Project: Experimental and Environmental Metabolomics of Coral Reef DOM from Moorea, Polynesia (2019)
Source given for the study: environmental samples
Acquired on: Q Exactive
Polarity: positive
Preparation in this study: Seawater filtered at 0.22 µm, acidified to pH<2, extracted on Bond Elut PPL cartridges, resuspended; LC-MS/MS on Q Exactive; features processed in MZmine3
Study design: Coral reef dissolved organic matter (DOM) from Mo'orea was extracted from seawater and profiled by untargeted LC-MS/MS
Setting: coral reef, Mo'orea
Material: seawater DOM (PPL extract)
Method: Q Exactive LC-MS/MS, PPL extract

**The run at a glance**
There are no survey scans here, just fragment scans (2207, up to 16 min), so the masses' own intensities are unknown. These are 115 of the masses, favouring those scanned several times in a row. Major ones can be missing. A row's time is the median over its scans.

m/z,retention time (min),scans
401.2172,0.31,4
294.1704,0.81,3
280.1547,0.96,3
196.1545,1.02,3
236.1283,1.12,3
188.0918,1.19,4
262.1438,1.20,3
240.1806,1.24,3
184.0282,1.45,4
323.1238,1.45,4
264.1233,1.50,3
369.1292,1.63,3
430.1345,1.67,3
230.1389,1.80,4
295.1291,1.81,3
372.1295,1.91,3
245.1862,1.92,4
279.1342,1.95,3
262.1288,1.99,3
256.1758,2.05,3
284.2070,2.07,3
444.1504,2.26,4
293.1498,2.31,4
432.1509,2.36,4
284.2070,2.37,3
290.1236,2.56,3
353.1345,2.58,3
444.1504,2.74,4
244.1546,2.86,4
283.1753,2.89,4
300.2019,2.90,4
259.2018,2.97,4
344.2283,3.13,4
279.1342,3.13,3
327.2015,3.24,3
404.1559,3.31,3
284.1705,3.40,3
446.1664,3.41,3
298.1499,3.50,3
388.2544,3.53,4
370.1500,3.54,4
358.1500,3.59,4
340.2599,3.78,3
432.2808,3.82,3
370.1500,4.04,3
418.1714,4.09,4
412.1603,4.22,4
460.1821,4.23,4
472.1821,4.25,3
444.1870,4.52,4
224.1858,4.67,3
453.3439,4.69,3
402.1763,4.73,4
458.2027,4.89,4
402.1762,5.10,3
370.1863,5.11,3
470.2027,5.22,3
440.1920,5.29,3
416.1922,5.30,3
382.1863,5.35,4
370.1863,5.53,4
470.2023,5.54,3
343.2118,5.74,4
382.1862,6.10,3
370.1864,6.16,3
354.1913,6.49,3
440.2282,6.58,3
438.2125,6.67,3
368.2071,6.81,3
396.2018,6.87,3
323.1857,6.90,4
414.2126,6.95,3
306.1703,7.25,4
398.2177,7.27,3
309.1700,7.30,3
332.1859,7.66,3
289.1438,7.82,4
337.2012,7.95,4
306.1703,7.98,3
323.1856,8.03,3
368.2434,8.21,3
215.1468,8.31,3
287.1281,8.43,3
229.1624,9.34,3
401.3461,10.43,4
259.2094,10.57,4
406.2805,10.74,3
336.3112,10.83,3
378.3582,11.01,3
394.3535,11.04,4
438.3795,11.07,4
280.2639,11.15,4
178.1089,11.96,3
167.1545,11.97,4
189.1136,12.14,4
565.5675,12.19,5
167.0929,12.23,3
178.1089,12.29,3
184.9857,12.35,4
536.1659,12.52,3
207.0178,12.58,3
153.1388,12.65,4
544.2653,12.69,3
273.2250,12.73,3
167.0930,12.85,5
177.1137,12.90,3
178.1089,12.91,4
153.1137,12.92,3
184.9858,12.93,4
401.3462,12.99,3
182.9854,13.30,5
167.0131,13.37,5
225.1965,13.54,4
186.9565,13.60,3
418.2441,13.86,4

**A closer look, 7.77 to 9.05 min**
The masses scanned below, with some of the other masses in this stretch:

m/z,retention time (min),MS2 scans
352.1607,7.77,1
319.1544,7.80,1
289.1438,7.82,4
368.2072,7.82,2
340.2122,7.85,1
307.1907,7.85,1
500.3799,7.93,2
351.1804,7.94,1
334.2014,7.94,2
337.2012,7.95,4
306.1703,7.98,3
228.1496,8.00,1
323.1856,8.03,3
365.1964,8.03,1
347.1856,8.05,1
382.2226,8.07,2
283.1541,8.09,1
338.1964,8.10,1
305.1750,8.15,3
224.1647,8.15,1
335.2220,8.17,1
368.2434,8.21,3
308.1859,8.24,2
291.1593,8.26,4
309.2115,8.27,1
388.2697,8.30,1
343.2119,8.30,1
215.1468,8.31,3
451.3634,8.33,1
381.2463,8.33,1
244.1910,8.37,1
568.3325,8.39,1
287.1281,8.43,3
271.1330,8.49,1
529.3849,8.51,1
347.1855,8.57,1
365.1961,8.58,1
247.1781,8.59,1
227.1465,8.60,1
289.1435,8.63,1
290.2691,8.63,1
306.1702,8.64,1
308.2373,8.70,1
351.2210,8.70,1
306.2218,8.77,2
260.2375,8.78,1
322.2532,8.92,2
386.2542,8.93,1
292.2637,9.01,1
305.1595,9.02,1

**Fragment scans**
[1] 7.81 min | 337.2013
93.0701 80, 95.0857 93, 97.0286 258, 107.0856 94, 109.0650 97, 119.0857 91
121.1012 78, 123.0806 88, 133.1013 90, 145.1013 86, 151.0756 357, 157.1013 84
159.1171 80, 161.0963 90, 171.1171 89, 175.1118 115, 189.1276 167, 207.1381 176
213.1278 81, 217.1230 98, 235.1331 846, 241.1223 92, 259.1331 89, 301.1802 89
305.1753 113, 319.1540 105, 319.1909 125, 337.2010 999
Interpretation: The ion is C19H29O5+.
Peak assignments:
  93.0701 C7H9+
  95.0857 C7H11+
  97.0286 C5H5O2+
  107.0856 C8H11+
  109.0650 C7H9O+
  119.0857 C9H11+
  121.1012 C9H13+
  123.0806 C8H11O+
  133.1013 C10H13+
  145.1013 C11H13+
  151.0756 C9H11O2+
  157.1013 C12H13+
  159.1171 C12H15+
  161.0963 C11H13O+
  171.1171 C13H15+
  175.1118 C12H15O+
  189.1276 C13H17O+
  207.1381 C13H19O2+
  217.1230 C14H17O2+
  235.1331 C14H19O3+
  241.1223 C16H17O2+
  259.1331 C16H19O3+
  301.1802 C19H25O3+ (loss of 2 H2O)
  305.1753 C18H25O4+ (loss of CH4O)
  319.1909 C19H27O4+ (loss of H2O)
  337.2010 precursor

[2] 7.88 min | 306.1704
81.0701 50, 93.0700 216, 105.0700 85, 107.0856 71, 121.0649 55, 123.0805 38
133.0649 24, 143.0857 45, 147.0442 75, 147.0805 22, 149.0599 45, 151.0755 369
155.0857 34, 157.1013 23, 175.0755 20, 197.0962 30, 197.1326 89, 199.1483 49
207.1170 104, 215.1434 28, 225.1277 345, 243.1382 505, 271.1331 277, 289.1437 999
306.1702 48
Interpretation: C17H24NO4+; most likely C17H20O4 as [M+NH4]+. No structure assigned.
Peak assignments:
  81.0701 C6H9+
  93.0700 C7H9+
  105.0700 C8H9+
  107.0856 C8H11+
  121.0649 C8H9O+
  143.0857 C11H11+
  147.0442 C9H7O2+
  149.0599 C9H9O2+
  151.0755 C9H11O2+
  197.1326 C15H17+
  199.1483 C15H19+
  207.1170 C16H15+
  225.1277 C16H17O+
  243.1382 C16H19O2+ (loss of CH5NO2)
  271.1331 C17H19O3+ (loss of H2O + NH3)
  289.1437 C17H21O4+ (loss of NH3)
  306.1702 precursor

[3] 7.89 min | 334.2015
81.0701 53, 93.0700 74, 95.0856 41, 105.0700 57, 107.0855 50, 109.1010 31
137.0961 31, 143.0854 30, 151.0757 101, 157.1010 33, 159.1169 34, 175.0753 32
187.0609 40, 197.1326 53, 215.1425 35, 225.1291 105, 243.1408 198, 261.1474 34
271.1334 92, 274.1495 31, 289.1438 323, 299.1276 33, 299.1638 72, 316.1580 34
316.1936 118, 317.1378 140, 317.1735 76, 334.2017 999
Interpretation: The ion is C19H28NO4+.
Peak assignments:
  81.0701 C6H9+
  93.0700 C7H9+
  95.0856 C7H11+
  105.0700 C8H9+
  107.0855 C8H11+
  109.1010 C8H13+
  137.0961 C9H13O+
  143.0854 C11H11+
  151.0757 C9H11O2+
  157.1010 C12H13+
  159.1169 C12H15+
  175.0753 C11H11O2+
  197.1326 C15H17+
  215.1425 C15H19O+
  271.1334 C17H19O3+
  289.1438 C17H21O4+ (loss of C2H7N)
  299.1638 C19H23O3+ (loss of H2O + NH3)
  334.2017 precursor

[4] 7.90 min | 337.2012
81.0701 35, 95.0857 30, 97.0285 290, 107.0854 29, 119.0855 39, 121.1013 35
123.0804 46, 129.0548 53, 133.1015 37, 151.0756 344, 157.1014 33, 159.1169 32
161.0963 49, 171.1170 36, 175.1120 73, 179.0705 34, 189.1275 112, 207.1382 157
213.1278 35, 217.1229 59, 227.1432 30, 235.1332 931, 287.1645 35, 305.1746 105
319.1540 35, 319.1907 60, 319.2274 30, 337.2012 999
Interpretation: C19H29O5+; most likely C19H28O5 as [M+H]+. No structure assigned.
Peak assignments:
  97.0285 C5H5O2+
  119.0855 C9H11+
  123.0804 C8H11O+
  129.0548 C6H9O3+
  133.1015 C10H13+
  151.0756 C9H11O2+
  161.0963 C11H13O+
  175.1120 C12H15O+
  189.1275 C13H17O+
  207.1382 C13H19O2+
  217.1229 C14H17O2+
  235.1332 C14H19O3+
  305.1746 C18H25O4+ (loss of CH4O)
  319.1907 C19H27O4+ (loss of H2O)
  337.2012 precursor

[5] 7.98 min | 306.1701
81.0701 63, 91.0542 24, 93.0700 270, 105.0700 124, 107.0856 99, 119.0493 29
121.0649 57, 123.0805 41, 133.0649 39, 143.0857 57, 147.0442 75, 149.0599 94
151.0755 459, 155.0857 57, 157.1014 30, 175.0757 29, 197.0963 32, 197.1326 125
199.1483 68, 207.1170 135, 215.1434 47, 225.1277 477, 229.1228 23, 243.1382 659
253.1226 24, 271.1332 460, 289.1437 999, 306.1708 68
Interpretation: C17H24NO4+; most likely C17H20O4 as [M+NH4]+. No structure assigned.
Peak assignments:
  81.0701 C6H9+
  93.0700 C7H9+
  105.0700 C8H9+
  107.0856 C8H11+
  121.0649 C8H9O+
  123.0805 C8H11O+
  143.0857 C11H11+
  147.0442 C9H7O2+
  149.0599 C9H9O2+
  151.0755 C9H11O2+
  155.0857 C12H11+
  197.1326 C15H17+
  199.1483 C15H19+
  207.1170 C16H15+
  215.1434 C15H19O+ (loss of C2H5NO3)
  225.1277 C16H17O+
  243.1382 C16H19O2+ (loss of CH5NO2)
  271.1332 C17H19O3+ (loss of H2O + NH3)
  289.1437 C17H21O4+ (loss of NH3)
  306.1708 precursor

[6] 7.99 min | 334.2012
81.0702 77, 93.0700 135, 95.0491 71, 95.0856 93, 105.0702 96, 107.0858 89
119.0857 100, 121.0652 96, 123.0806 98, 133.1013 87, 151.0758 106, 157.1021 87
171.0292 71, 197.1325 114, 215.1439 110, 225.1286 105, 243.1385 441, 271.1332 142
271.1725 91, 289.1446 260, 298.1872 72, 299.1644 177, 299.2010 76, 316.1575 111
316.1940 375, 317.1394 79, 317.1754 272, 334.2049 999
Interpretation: Neutral losses: NH3 to 317.1754, H2O + NH3 to 299.1644, C3H9NO2 to 243.1385. By mass alone: 151.0758 C9H11O2+, 133.1013 C10H13+, 123.0806 C8H11O+, 121.0652 C8H9O+, 119.0857 C9H11+, 107.0858 C8H11+, 105.0702 C8H9+, 95.0856 C7H11+, 95.0491 C6H7O+, 93.0700 C7H9+, 81.0702 C6H9+. No confident formula. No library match.

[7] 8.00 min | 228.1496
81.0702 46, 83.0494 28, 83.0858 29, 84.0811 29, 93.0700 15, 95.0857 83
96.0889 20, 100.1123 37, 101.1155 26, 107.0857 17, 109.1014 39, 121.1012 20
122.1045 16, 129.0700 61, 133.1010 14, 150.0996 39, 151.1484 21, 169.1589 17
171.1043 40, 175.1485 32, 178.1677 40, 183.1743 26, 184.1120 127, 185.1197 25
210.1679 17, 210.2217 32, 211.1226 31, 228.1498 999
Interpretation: Ion formula probably C14H18N3+.
Peak assignments:
  81.0702 C6H9+
  83.0858 C6H11+
  84.0811 C5H10N+
  93.0700 C7H9+
  95.0857 C7H11+
  100.1123 C6H14N+
  107.0857 C8H11+
  109.1014 C8H13+
  121.1012 C9H13+
  129.0700 C10H9+ (loss of C4H9N3)
  133.1010 C10H13+ (loss of C4H5N3)
  171.1043 C12H13N+•
  184.1120 C13H14N+ (loss of CH4N2)
  185.1197 C13H15N+•
  211.1226 C14H15N2+ (loss of NH3)
  228.1498 precursor

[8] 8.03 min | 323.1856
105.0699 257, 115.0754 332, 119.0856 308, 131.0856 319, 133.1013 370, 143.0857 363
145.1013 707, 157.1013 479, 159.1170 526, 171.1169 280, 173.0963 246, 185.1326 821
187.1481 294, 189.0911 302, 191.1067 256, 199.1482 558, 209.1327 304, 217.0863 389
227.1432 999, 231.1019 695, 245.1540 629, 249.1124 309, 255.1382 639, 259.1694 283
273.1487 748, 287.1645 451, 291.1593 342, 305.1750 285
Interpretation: The ion is C18H27O5+.
Peak assignments:
  105.0699 C8H9+
  115.0754 C6H11O2+
  119.0856 C9H11+
  131.0856 C10H11+
  133.1013 C10H13+
  143.0857 C11H11+
  145.1013 C11H13+
  157.1013 C12H13+
  159.1170 C12H15+
  171.1169 C13H15+
  173.0963 C12H13O+
  185.1326 C14H17+
  187.1481 C14H19+
  189.0911 C12H13O2+
  191.1067 C12H15O2+
  199.1482 C15H19+
  209.1327 C16H17+
  227.1432 C16H19O+
  245.1540 C16H21O2+ (loss of C2H6O3)
  249.1124 C14H17O4+ (loss of C4H10O)
  255.1382 C17H19O2+
  259.1694 C17H23O2+ (loss of CH2O2 + H2O)
  273.1487 C17H21O3+
  287.1645 C18H23O3+ (loss of 2 H2O)
  291.1593 C17H23O4+ (loss of CH4O)
  305.1750 C18H25O4+ (loss of H2O)

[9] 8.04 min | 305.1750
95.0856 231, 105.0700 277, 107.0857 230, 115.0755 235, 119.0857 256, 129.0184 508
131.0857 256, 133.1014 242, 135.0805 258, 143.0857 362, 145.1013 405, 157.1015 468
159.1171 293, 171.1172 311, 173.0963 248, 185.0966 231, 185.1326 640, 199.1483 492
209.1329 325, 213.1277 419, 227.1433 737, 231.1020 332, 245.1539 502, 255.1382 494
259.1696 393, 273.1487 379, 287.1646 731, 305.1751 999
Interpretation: The ion is C18H25O4+.
Peak assignments:
  95.0856 C7H11+
  105.0700 C8H9+
  107.0857 C8H11+
  115.0755 C6H11O2+
  119.0857 C9H11+
  129.0184 C5H5O4+
  131.0857 C10H11+
  133.1014 C10H13+
  135.0805 C9H11O+
  143.0857 C11H11+
  145.1013 C11H13+
  157.1015 C12H13+
  159.1171 C12H15+
  171.1172 C13H15+
  173.0963 C12H13O+
  185.0966 C13H13O+
  185.1326 C14H17+
  199.1483 C15H19+
  209.1329 C16H17+
  213.1277 C15H17O+ (loss of C3H8O3)
  227.1433 C16H19O+ (loss of C2H6O3)
  231.1020 C14H15O3+ (loss of C4H10O)
  245.1539 C16H21O2+ (loss of C2H4O2)
  255.1382 C17H19O2+
  259.1696 C17H23O2+ (loss of CH2O2)
  273.1487 C17H21O3+ (loss of CH4O)
  287.1646 C18H23O3+ (loss of H2O)
  305.1751 precursor

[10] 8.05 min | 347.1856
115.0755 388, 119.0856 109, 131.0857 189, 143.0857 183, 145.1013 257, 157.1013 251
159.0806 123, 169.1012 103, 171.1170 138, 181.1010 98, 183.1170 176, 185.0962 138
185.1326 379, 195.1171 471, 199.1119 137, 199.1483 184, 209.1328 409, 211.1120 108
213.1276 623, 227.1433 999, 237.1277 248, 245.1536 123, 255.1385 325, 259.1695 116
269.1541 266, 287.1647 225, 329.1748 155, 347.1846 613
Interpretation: The ion is C20H27O5+.
Peak assignments:
  115.0755 C6H11O2+
  119.0856 C9H11+
  131.0857 C10H11+
  143.0857 C11H11+
  145.1013 C11H13+
  157.1013 C12H13+
  159.0806 C11H11O+
  169.1012 C13H13+
  171.1170 C13H15+
  181.1010 C14H13+
  183.1170 C14H15+
  185.0962 C13H13O+
  185.1326 C14H17+
  195.1171 C15H15+
  199.1119 C14H15O+
  199.1483 C15H19+
  209.1328 C16H17+
  211.1120 C15H15O+
  213.1276 C15H17O+
  227.1433 C16H19O+
  237.1277 C17H17O+
  245.1536 C16H21O2+
  255.1385 C17H19O2+ (loss of C3H8O3)
  259.1695 C17H23O2+ (loss of C3H4O3)
  269.1541 C18H21O2+ (loss of C2H6O3)
  287.1647 C18H23O3+ (loss of C2H4O2)
  329.1748 C20H25O4+ (loss of H2O)
  347.1846 precursor

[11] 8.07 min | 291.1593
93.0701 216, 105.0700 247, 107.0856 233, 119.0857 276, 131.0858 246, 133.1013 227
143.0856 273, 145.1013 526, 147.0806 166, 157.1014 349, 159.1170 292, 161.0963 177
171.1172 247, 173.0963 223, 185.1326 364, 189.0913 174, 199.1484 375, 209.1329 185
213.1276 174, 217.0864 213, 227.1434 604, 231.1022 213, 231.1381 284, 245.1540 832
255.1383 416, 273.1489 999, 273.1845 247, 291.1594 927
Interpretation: The ion is C17H23O4+.
Peak assignments:
  93.0701 C7H9+
  105.0700 C8H9+
  107.0856 C8H11+
  119.0857 C9H11+
  131.0858 C10H11+
  133.1013 C10H13+
  143.0856 C11H11+
  145.1013 C11H13+
  147.0806 C10H11O+
  157.1014 C12H13+
  159.1170 C12H15+
  161.0963 C11H13O+
  171.1172 C13H15+
  173.0963 C12H13O+
  185.1326 C14H17+
  189.0913 C12H13O2+
  199.1484 C15H19+ (loss of C2H4O4)
  209.1329 C16H17+
  213.1276 C15H17O+ (loss of C2H6O3)
  217.0864 C13H13O3+ (loss of C4H10O)
  227.1434 C16H19O+ (loss of CH2O2 + H2O)
  231.1022 C14H15O3+ (loss of C3H8O)
  231.1381 C15H19O2+ (loss of C2H4O2)
  245.1540 C16H21O2+ (loss of CH2O2)
  255.1383 C17H19O2+ (loss of 2 H2O)
  273.1489 C17H21O3+ (loss of H2O)
  291.1594 precursor

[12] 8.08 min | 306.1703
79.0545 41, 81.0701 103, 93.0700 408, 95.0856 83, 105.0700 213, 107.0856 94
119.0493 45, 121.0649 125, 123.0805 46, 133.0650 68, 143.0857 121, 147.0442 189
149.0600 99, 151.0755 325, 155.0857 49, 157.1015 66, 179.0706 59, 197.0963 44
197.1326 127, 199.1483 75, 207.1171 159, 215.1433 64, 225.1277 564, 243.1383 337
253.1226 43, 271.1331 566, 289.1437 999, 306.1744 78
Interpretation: C17H24NO4+; most likely C17H20O4 as [M+NH4]+. No structure assigned.
Peak assignments:
  79.0545 C6H7+
  81.0701 C6H9+
  93.0700 C7H9+
  95.0856 C7H11+
  105.0700 C8H9+
  107.0856 C8H11+
  119.0493 C8H7O+
  121.0649 C8H9O+
  123.0805 C8H11O+
  133.0650 C9H9O+
  143.0857 C11H11+
  147.0442 C9H7O2+
  149.0600 C9H9O2+
  151.0755 C9H11O2+
  155.0857 C12H11+
  157.1015 C12H13+
  179.0706 C10H11O3+
  197.0963 C14H13O+
  197.1326 C15H17+
  199.1483 C15H19+
  207.1171 C16H15+
  215.1433 C15H19O+ (loss of C2H5NO3)
  225.1277 C16H17O+
  243.1383 C16H19O2+ (loss of CH5NO2)
  253.1226 C17H17O2+ (loss of 2 H2O + NH3)
  271.1331 C17H19O3+ (loss of H2O + NH3)
  289.1437 C17H21O4+ (loss of NH3)

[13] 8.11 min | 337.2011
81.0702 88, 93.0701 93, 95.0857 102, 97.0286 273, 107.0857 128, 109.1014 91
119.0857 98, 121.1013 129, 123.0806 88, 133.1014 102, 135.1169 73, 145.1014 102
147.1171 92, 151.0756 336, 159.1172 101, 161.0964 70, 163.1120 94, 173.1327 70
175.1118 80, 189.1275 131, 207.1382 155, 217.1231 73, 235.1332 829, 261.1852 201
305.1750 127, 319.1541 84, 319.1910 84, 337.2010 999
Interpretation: The ion is C19H29O5+.
Peak assignments:
  81.0702 C6H9+
  93.0701 C7H9+
  95.0857 C7H11+
  97.0286 C5H5O2+
  107.0857 C8H11+
  109.1014 C8H13+
  119.0857 C9H11+
  121.1013 C9H13+
  123.0806 C8H11O+
  133.1014 C10H13+
  135.1169 C10H15+
  145.1014 C11H13+
  147.1171 C11H15+
  151.0756 C9H11O2+
  159.1172 C12H15+
  161.0964 C11H13O+
  163.1120 C11H15O+
  173.1327 C13H17+
  175.1118 C12H15O+
  189.1275 C13H17O+
  207.1382 C13H19O2+
  217.1231 C14H17O2+
  235.1332 C14H19O3+
  261.1852 C17H25O2+ (loss of C2H4O3)
  305.1750 C18H25O4+ (loss of CH4O)
  319.1910 C19H27O4+ (loss of H2O)
  337.2010 precursor

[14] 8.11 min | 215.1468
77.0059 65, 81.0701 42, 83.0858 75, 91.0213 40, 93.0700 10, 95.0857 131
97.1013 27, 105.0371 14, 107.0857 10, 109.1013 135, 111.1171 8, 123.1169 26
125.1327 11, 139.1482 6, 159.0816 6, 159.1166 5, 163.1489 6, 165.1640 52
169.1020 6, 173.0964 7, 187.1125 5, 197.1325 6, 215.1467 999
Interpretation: The ion is C12H23OS+.
Peak assignments:
  77.0059 C2H5OS+
  81.0701 C6H9+
  83.0858 C6H11+
  91.0213 C3H7OS+
  93.0700 C7H9+
  95.0857 C7H11+
  97.1013 C7H13+
  105.0371 C4H9OS+
  107.0857 C8H11+
  109.1013 C8H13+
  111.1171 C8H15+
  123.1169 C9H15+ (loss of C3H8OS)
  125.1327 C9H17+ (loss of C3H6OS)
  139.1482 C10H19+ (loss of C2H4OS)
  163.1489 C12H19+
  165.1640 C12H21+ (loss of H2OS)
  215.1467 precursor

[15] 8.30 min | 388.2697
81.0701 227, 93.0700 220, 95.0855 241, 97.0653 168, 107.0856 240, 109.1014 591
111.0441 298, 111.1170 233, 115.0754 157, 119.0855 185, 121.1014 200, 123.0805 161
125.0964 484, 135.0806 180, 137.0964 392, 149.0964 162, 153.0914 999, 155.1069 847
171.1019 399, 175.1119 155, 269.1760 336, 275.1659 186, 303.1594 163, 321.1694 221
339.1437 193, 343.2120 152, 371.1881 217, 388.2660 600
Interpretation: Neutral losses: C2H7N to 343.2120. Tentative formulas, best first: C20H38NO6+, score 0.77. Under C20H38NO6+: assigned product ions: 343.2120 C18H31O6+, 269.1760 C15H25O4+, 175.1119 C12H15O+, 171.1019 C9H15O3+, 155.1069 C9H15O2+, 153.0914 C9H13O2+, 149.0964 C10H13O+, 137.0964 C9H13O+, 135.0806 C9H11O+, 125.0964 C8H13O+, 123.0805 C8H11O+, 121.1014 C9H13+, 119.0855 C9H11+, 115.0754 C6H11O2+, 111.1170 C8H15+, 111.0441 C6H7O2+, 109.1014 C8H13+, 107.0856 C8H11+, 97.0653 C6H9O+, 95.0855 C7H11+, 93.0700 C7H9+, 81.0701 C6H9+. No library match.

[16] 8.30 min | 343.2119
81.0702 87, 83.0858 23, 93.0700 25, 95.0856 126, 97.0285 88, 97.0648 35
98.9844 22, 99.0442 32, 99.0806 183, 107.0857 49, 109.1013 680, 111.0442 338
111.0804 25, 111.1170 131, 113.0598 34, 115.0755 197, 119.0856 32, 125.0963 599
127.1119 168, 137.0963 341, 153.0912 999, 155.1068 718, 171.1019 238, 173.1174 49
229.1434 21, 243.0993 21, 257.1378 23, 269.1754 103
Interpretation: C18H31O6+; most likely C18H30O6 as [M+H]+. No structure assigned.
Peak assignments:
  81.0702 C6H9+
  95.0856 C7H11+
  97.0285 C5H5O2+
  99.0806 C6H11O+
  107.0857 C8H11+
  109.1013 C8H13+
  111.0442 C6H7O2+
  111.1170 C8H15+
  115.0755 C6H11O2+
  125.0963 C8H13O+
  127.1119 C8H15O+
  137.0963 C9H13O+
  153.0912 C9H13O2+
  155.1068 C9H15O2+
  171.1019 C9H15O3+
  173.1174 C9H17O3+
  269.1754 C15H25O4+ (loss of C3H6O2)

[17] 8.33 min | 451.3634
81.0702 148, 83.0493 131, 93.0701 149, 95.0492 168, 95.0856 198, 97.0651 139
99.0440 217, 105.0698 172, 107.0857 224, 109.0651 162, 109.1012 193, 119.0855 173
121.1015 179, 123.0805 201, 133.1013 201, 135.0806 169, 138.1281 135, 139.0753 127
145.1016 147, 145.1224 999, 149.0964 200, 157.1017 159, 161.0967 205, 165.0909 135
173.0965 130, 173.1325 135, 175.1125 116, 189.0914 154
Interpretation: Ion formula probably C24H51O7+. A better scan would help confirm this.
Peak assignments:
  81.0702 C6H9+
  83.0493 C5H7O+
  93.0701 C7H9+
  95.0492 C6H7O+
  95.0856 C7H11+
  97.0651 C6H9O+
  99.0440 C5H7O2+
  105.0698 C8H9+
  107.0857 C8H11+
  109.0651 C7H9O+
  109.1012 C8H13+
  119.0855 C9H11+
  121.1015 C9H13+
  123.0805 C8H11O+
  133.1013 C10H13+
  135.0806 C9H11O+
  139.0753 C8H11O2+
  145.1016 C11H13+
  145.1224 C8H17O2+
  149.0964 C10H13O+
  157.1017 C12H13+
  161.0967 C11H13O+
  165.0909 C10H13O2+
  173.0965 C12H13O+
  173.1325 C13H17+
  175.1125 C12H15O+

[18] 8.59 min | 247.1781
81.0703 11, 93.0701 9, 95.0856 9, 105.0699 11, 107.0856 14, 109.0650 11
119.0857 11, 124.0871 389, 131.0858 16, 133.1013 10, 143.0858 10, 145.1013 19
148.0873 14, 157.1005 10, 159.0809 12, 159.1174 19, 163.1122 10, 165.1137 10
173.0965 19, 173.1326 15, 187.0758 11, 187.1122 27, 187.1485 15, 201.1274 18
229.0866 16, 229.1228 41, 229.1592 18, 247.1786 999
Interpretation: The ion is C13H24N2NaO+. This ion alone may not settle the call.

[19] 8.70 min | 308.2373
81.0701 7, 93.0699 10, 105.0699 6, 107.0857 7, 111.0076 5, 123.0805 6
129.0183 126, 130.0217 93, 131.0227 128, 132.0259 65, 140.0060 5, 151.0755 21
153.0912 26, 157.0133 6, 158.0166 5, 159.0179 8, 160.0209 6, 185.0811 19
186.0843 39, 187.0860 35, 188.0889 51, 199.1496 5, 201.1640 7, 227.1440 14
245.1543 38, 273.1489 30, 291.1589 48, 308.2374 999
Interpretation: By mass alone: 107.0857 C8H11+, 93.0699 C7H9+, 81.0701 C6H9+. No confident formula. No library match.

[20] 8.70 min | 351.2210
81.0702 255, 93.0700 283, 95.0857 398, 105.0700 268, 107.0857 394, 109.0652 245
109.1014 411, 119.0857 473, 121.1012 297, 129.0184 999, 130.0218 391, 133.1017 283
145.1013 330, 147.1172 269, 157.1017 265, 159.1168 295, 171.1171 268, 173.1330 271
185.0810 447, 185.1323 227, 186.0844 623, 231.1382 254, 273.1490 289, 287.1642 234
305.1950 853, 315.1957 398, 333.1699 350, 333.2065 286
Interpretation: Ion formula probably C16H32NO7+. The selected precursor is its M+1 isotope peak.

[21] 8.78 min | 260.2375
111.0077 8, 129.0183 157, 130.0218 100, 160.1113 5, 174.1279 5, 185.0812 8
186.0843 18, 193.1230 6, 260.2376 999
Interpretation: No confident formula. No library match.

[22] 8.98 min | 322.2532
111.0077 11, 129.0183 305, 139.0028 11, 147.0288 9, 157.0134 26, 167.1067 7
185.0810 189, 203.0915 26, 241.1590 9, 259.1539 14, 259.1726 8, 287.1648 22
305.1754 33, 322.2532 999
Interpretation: No confident formula. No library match.

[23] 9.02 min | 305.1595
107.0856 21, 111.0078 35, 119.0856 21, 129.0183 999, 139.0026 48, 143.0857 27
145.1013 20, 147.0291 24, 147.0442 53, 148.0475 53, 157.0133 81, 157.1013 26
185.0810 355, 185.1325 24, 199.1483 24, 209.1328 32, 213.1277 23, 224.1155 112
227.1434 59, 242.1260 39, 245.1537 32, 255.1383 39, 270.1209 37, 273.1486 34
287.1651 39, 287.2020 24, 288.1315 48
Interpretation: [M+H]+ of C14H24O7; a weak lead is 5-butoxy-3-butoxycarbonyl-3-hydroxy-5-oxopentanoic acid, CCCCOC(=O)CC(O)(CC(=O)O)C(=O)OCCCC or something close to it. Class: Carboxylic acids and derivatives.
Ranked candidates for C14H24O7 [M+H]+:
  5-butoxy-3-butoxycarbonyl-3-hydroxy-5-oxopentanoic acid, CCCCOC(=O)CC(O)(CC(=O)O)C(=O)OCCCC: 0.29
  1,3-Dibutyl citrate, CCCCOC(=O)CC(O)(CC(=O)OCCCC)C(=O)O: 0.22
  CCCCOC(=O)CC(O)(CC(=O)OCC)C(=O)OCC: 0.03
  none of these: 0.46
Peak assignments:
  129.0183 C5H5O4+
  147.0442 C9H7O2+
  157.0133 C6H5O5+
  185.0810 C9H13O4+

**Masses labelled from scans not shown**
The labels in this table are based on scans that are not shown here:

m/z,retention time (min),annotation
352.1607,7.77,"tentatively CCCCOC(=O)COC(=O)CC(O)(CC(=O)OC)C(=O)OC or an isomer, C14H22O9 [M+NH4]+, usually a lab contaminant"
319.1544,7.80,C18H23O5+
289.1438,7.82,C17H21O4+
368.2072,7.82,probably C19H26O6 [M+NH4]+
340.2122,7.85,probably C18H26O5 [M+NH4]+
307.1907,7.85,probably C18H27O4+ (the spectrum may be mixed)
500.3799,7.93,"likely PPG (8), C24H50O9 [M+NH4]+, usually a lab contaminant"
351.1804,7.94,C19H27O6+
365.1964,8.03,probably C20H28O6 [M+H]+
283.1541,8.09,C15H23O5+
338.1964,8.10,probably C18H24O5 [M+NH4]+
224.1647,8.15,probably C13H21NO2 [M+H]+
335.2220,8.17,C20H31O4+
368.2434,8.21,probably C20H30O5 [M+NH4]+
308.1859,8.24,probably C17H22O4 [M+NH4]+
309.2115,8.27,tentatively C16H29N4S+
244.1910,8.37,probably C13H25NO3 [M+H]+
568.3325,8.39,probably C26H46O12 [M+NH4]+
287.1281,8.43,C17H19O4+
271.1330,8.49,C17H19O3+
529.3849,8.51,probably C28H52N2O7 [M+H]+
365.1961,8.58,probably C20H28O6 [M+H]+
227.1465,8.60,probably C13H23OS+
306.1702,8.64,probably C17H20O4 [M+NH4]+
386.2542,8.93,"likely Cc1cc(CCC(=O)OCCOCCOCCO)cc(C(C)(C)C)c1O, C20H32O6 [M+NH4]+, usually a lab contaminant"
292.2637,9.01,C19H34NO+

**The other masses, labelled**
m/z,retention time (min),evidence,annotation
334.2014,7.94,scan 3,C19H28NO4+
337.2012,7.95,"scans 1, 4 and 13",probably C19H28O5 [M+H]+
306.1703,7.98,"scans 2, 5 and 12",probably C17H20O4 [M+NH4]+
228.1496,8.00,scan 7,tentatively C14H18N3+
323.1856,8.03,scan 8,C18H27O5+
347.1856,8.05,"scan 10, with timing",probably [M+H-H2O]+ of the molecule that gives 365.1964 (C20H28O6)
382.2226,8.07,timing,probably [M+NH4]+ of the molecule that gives 365.1964 (C20H28O6)
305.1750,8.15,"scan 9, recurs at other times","C18H25O4+ (perhaps background, or a peak's tail)"
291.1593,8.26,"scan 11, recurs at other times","C17H23O4+ (perhaps background, or a peak's tail)"
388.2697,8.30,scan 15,no label
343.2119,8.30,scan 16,probably C18H30O6 [M+H]+
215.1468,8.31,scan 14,C12H23OS+
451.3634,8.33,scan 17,tentatively C24H51O7+
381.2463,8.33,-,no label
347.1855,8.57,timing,probably [M+H-H2O]+ of the molecule that gives 365.1961 (C20H28O6)
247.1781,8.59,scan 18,probably C13H24N2NaO+
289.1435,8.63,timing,probably [M+H]+ of the molecule that gives 306.1702 (C17H20O4)
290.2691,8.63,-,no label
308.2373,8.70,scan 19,no label
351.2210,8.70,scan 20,perhaps an isotope peak of C16H32NO7+
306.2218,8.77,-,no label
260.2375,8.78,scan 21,no label
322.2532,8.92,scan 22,no label
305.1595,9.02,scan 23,"tentatively 5-butoxy-3-butoxycarbonyl-3-hydroxy-5-oxopentanoic acid or an isomer, C14H24O7 [M+H]+"

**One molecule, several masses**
- At 8.03 min, 3 masses probably come from one molecule, C20H28O6: 365.1964 [M+H]+, 382.2226 [M+NH4]+ and 347.1856 [M+H-H2O]+.
- At 8.58 min, 2 masses probably come from one molecule, C20H28O6: 365.1961 [M+H]+ and 347.1855 [M+H-H2O]+.
- At 8.64 min, 2 masses probably come from one molecule, C17H20O4: 306.1702 [M+NH4]+ and 289.1435 [M+H]+.